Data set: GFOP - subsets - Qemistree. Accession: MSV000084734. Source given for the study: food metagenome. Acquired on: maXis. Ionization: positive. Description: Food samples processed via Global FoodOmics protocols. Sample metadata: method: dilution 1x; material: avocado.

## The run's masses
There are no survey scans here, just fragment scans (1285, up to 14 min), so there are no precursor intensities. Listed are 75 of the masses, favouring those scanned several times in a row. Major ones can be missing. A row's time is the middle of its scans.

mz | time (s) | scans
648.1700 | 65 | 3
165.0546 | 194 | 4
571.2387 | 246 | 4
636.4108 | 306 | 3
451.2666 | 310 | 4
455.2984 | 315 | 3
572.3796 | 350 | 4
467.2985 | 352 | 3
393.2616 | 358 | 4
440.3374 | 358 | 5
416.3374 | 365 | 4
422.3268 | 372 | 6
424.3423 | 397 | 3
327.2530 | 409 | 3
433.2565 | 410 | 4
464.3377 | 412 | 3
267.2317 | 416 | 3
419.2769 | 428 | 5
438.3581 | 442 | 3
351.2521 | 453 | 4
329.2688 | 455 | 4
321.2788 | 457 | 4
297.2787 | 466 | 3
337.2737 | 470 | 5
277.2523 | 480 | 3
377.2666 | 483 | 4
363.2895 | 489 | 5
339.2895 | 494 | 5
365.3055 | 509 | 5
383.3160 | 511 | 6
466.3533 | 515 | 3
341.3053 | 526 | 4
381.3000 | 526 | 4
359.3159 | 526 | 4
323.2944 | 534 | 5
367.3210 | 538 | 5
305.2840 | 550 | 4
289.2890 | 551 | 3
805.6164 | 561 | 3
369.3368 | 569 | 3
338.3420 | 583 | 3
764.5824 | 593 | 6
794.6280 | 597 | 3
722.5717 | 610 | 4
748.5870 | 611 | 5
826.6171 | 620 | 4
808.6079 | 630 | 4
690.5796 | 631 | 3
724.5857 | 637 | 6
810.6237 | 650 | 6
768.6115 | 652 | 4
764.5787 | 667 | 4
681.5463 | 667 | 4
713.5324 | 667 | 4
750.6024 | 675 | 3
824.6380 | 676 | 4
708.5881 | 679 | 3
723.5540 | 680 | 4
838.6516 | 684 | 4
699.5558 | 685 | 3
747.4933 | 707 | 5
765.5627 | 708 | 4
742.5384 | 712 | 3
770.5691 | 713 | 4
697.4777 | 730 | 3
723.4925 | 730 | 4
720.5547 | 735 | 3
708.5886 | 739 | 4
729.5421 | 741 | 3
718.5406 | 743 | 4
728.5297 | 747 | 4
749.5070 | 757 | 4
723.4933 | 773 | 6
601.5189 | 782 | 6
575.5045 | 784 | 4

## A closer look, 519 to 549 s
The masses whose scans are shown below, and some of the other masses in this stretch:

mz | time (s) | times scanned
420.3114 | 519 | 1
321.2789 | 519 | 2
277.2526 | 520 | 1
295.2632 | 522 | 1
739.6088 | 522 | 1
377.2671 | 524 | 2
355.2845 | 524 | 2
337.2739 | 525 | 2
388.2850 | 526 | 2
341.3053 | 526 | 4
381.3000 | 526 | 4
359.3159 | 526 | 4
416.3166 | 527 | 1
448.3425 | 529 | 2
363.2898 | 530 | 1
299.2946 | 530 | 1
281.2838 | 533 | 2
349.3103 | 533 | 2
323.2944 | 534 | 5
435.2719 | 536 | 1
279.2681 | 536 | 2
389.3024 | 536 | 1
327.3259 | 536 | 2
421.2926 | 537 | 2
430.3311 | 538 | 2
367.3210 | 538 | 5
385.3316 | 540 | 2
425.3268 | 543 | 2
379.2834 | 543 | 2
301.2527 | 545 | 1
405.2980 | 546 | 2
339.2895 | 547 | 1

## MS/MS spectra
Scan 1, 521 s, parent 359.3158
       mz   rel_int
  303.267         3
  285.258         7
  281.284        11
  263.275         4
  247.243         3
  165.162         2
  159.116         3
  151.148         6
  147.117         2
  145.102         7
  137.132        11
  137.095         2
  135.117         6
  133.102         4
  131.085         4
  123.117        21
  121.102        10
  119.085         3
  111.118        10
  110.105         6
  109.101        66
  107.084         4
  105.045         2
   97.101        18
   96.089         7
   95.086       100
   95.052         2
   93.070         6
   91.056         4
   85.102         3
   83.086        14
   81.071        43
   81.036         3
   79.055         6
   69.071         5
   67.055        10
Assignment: Likely formula C21H42O4 ([M+H]+, ion C21H43O4+). Likely class: Fatty Acyls.
Possible structures for C21H42O4 [M+H]+ (probability): CCCCCCCCCCCCCCCC(O)CC(O)COC(C)=O (in silico), p=19%; methyl 3,8-dihydroxyicosanoate, CCCCCCCCCCCCC(O)CCCCC(O)CC(=O)OC, p=3%; not listed, p=78%

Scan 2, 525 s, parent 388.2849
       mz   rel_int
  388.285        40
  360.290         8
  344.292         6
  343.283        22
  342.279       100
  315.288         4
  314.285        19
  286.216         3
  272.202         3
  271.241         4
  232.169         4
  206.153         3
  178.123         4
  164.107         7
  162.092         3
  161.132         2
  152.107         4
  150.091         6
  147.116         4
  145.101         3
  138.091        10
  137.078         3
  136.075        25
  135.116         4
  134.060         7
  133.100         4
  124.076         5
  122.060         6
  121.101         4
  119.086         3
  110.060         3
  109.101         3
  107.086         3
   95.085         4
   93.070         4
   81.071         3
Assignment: Fragments: 342.279 C23H36NO+, 314.285 C22H36N+, 138.091 C8H12NO+, 136.075 C8H10NO+. Likely formula C24H37NO3 ([M+H]+, ion C24H38NO3+).

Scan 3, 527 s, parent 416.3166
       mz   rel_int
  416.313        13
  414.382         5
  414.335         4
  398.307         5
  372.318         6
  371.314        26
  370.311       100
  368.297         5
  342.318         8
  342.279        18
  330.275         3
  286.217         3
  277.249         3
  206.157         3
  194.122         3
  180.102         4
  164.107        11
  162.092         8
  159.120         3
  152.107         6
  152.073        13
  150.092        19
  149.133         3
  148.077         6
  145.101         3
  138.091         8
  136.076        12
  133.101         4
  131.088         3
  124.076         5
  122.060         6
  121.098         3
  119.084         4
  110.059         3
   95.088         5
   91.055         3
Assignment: The ion is C26H42NO3+.

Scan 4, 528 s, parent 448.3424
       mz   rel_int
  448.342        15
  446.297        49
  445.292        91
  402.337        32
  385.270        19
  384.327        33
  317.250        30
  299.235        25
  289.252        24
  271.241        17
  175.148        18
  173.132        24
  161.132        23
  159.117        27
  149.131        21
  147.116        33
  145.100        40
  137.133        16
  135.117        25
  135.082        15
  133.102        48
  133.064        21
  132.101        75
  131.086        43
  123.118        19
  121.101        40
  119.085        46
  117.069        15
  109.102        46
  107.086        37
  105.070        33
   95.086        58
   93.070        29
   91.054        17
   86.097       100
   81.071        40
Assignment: The ion is C27H46NO4+.

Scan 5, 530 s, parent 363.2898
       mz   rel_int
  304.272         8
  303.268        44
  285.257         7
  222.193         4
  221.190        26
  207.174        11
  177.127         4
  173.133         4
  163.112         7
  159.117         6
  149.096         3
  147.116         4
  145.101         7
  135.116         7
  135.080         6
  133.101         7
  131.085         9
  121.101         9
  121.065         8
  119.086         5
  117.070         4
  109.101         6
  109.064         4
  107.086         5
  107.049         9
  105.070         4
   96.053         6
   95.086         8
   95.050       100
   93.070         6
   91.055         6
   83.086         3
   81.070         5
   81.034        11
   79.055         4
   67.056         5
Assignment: The ion is C23H39O3+.

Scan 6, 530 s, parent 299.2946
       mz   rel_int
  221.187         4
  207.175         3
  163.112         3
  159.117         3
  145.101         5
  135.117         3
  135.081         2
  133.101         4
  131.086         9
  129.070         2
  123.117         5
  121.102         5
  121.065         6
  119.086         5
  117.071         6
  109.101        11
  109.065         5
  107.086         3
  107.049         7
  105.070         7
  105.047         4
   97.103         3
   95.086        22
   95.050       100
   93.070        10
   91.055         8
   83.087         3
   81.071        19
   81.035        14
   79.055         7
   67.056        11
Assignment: Likely formula C19H38O2 ([M+H]+, ion C19H39O2+).

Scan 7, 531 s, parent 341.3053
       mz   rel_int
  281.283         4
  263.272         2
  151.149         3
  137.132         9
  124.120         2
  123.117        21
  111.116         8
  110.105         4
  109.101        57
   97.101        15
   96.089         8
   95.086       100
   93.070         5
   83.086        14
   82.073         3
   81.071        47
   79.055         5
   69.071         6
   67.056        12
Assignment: Comes out with scan 1, and the two masses fit one molecule, C21H42O4, as [M+H]+ there and [M+H-H2O]+ here. So this ion is probably C21H41O3+.

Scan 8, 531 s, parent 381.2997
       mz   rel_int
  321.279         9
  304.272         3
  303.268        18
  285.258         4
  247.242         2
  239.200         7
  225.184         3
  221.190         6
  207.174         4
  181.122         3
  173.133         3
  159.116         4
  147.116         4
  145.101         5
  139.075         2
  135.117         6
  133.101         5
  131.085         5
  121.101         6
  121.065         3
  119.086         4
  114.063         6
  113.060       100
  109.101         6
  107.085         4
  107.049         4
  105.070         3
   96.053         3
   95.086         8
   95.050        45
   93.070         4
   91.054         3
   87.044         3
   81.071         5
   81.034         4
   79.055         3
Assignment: Best ion formula, uncertain: C23H41O4+. Another ion of the same compound would help confirm this.

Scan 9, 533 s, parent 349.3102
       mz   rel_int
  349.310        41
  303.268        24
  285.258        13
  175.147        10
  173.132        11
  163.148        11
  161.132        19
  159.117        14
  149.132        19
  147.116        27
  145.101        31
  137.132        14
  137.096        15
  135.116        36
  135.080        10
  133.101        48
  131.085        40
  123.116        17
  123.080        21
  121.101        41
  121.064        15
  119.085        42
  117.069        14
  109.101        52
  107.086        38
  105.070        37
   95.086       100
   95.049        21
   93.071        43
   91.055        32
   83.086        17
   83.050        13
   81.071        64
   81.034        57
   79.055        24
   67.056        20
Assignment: Mass differences fit C2H6O to 303.268. A weak lead: FA 21:3 ethyl ester, C23H40O2, [M+H]+.

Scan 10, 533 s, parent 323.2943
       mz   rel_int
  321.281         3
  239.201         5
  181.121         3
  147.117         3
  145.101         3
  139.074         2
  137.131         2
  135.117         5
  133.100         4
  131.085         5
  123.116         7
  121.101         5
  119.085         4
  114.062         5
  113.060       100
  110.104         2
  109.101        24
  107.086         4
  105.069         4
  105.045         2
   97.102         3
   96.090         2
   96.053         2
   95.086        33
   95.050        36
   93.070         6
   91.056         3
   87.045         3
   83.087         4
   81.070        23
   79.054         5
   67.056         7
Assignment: Peaks explained: 113.060 C6H9O2+, 95.086 C7H11+, 95.050 C6H7O+. Likely formula C21H38O2 ([M+H]+, ion C21H39O2+).
Possible structures for C21H38O2 [M+H]+ (probability): pentadecyl (2E,4E)-hexa-2,4-dienoate, CC=CC=CC(=O)OCCCCCCCCCCCCCCC, p=18%; not listed, p=82%

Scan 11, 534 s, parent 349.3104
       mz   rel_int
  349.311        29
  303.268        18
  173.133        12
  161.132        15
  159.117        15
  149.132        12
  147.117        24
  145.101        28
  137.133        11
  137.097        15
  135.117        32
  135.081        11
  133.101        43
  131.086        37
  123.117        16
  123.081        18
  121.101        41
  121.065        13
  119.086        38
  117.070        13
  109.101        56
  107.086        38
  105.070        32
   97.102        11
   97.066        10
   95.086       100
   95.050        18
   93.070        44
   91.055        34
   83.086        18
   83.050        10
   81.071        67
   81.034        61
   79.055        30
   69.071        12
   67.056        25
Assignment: Mass differences fit C2H6O to 303.268. Assigned ions: 109.101 C8H13+, 95.086 C7H11+, 81.071 C6H9+, 81.034 C5H5O+. The ion is C23H41O2+. Likely class: Fatty Acyls.

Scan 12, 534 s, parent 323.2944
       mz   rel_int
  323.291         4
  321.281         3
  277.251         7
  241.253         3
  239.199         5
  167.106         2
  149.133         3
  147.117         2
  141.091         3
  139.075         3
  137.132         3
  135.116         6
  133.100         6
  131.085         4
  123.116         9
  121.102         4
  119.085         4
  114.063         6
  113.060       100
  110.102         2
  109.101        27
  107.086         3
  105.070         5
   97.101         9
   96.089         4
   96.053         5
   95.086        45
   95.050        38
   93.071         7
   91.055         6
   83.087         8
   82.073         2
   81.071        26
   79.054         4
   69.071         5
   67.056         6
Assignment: Peaks explained: 113.060 C6H9O2+, 109.101 C8H13+, 95.086 C7H11+, 95.050 C6H7O+. Likely formula C21H38O2 ([M+H]+, ion C21H39O2+).
Possible structures for C21H38O2 [M+H]+ (probability): pentadecyl (2E,4E)-hexa-2,4-dienoate, CC=CC=CC(=O)OCCCCCCCCCCCCCCC, p=18%; not listed, p=82%

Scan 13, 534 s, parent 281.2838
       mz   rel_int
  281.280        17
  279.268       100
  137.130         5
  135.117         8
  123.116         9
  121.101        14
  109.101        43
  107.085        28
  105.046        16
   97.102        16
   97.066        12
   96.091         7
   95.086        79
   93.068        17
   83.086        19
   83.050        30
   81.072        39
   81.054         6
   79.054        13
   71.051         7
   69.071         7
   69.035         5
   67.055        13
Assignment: Comes out with scan 6, and the two masses fit one molecule, C19H38O2, as [M+H]+ there and [M+H-H2O]+ here. The ion is then C19H37O+.

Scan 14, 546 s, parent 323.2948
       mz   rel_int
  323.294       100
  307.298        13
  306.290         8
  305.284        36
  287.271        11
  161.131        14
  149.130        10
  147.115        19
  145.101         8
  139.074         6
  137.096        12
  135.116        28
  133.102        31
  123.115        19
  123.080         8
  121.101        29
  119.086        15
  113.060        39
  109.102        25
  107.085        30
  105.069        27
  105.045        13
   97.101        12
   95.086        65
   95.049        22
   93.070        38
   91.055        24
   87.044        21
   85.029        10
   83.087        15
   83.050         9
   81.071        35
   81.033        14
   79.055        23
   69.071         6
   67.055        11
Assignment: The ion is C21H39O2+.

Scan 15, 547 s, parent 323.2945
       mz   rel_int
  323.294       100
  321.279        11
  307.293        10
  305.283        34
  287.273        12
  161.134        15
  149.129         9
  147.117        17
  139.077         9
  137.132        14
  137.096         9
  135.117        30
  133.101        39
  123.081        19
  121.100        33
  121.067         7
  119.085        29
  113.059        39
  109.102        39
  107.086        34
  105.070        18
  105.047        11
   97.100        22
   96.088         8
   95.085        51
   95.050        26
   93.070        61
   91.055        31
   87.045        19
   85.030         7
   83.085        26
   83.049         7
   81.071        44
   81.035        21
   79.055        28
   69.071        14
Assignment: The ion is C21H39O2+.

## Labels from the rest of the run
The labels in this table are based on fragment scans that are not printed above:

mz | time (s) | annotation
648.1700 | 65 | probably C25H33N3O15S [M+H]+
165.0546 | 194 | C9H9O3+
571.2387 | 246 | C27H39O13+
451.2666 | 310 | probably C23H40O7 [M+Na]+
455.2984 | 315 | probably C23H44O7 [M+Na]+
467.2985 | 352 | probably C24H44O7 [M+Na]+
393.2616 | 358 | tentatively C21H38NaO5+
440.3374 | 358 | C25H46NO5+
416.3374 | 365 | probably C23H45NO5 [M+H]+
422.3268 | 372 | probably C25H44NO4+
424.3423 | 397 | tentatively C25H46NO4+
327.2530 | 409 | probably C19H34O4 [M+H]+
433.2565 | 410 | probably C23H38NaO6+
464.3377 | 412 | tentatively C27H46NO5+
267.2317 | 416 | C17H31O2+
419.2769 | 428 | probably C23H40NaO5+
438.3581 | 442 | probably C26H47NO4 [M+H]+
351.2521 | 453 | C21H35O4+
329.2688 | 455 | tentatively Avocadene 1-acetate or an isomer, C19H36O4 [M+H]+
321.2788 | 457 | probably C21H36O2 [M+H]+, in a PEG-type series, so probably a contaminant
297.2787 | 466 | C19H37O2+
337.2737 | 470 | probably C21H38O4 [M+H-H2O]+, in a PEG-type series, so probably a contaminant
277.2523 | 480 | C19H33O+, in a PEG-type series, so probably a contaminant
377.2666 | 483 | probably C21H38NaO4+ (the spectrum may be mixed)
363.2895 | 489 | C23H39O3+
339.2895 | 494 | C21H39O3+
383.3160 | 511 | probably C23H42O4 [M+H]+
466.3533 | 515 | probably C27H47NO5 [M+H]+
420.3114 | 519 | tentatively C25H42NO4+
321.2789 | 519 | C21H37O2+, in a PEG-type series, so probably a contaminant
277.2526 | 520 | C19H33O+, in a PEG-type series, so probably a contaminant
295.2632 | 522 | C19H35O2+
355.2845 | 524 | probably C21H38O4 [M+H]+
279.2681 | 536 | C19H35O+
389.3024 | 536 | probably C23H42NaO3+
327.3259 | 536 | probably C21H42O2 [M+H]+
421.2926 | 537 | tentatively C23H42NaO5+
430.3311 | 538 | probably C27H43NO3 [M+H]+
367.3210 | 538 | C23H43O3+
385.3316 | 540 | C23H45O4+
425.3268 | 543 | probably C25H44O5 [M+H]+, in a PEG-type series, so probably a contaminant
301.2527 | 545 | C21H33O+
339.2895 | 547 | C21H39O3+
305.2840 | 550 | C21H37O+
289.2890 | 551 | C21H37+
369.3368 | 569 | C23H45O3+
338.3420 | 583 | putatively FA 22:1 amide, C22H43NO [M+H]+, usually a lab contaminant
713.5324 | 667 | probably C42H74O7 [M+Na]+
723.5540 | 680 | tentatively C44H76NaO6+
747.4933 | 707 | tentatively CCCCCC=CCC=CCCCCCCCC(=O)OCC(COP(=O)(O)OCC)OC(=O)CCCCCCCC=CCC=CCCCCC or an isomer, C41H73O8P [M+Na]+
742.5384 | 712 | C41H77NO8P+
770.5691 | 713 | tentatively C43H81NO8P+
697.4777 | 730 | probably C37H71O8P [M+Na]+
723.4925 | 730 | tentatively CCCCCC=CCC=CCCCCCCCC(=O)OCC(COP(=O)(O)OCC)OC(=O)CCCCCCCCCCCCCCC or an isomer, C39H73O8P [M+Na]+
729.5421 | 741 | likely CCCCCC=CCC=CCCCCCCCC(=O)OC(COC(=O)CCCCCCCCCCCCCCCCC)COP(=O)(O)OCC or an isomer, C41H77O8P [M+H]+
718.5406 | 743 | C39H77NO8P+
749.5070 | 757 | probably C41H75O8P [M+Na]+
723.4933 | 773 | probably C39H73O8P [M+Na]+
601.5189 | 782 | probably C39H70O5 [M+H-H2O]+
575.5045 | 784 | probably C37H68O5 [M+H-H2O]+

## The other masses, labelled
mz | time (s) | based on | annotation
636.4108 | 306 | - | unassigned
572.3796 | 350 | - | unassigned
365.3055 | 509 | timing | probably [M+H-H2O]+ of the molecule that gives 383.3160 (C23H42O4)
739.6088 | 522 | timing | probably [2M+Na]+ of the molecule that gives 359.3159 (C21H42O4)
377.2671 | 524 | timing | probably [M+Na]+ of the molecule that gives 355.2845 (C21H38O4)
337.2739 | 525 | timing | probably [M+H-H2O]+ of the molecule that gives 355.2845 (C21H38O4)
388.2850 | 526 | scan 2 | probably C24H37NO3 [M+H]+
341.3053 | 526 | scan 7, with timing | probably [M+H-H2O]+ of the molecule that gives 359.3159 (C21H42O4)
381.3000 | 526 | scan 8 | tentatively C23H41O4+, in a PEG-type series, so probably a contaminant
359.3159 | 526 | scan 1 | probably C21H42O4 [M+H]+
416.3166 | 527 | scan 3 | C26H42NO3+
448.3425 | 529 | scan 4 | C27H46NO4+
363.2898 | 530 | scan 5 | C23H39O3+
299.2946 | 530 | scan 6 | probably C19H38O2 [M+H]+
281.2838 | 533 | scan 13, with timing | probably [M+H-H2O]+ of the molecule that gives 299.2946 (C19H38O2)
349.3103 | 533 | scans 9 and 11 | tentatively FA 21:3 ethyl ester, C23H40O2 [M+H]+
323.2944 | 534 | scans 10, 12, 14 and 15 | probably C21H38O2 [M+H]+
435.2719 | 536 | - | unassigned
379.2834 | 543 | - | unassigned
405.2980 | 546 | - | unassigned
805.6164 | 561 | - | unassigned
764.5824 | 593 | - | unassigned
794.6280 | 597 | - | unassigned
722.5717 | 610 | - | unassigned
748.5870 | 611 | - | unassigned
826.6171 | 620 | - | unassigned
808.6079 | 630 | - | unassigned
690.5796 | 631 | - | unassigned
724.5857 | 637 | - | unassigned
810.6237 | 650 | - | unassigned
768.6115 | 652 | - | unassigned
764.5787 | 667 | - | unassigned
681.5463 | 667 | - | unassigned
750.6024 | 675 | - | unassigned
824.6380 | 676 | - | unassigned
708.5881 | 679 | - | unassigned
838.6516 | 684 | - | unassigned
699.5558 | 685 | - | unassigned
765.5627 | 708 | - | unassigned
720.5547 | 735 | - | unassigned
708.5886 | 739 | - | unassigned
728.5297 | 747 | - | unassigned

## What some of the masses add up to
- At 511 s, 2 masses probably come from one molecule, C23H42O4: 383.3160 [M+H]+ and 365.3055 [M+H-H2O]+.
- At 524 s, 3 masses probably come from one molecule, C21H38O4: 355.2845 [M+H]+, 377.2671 [M+Na]+ and 337.2739 [M+H-H2O]+.
- At 526 s, 3 masses probably come from one molecule, C21H42O4: 359.3159 [M+H]+, 341.3053 [M+H-H2O]+ and 739.6088 [2M+Na]+.
- At 530 s, 2 masses probably come from one molecule, C19H38O2: 299.2946 [M+H]+ and 281.2838 [M+H-H2O]+.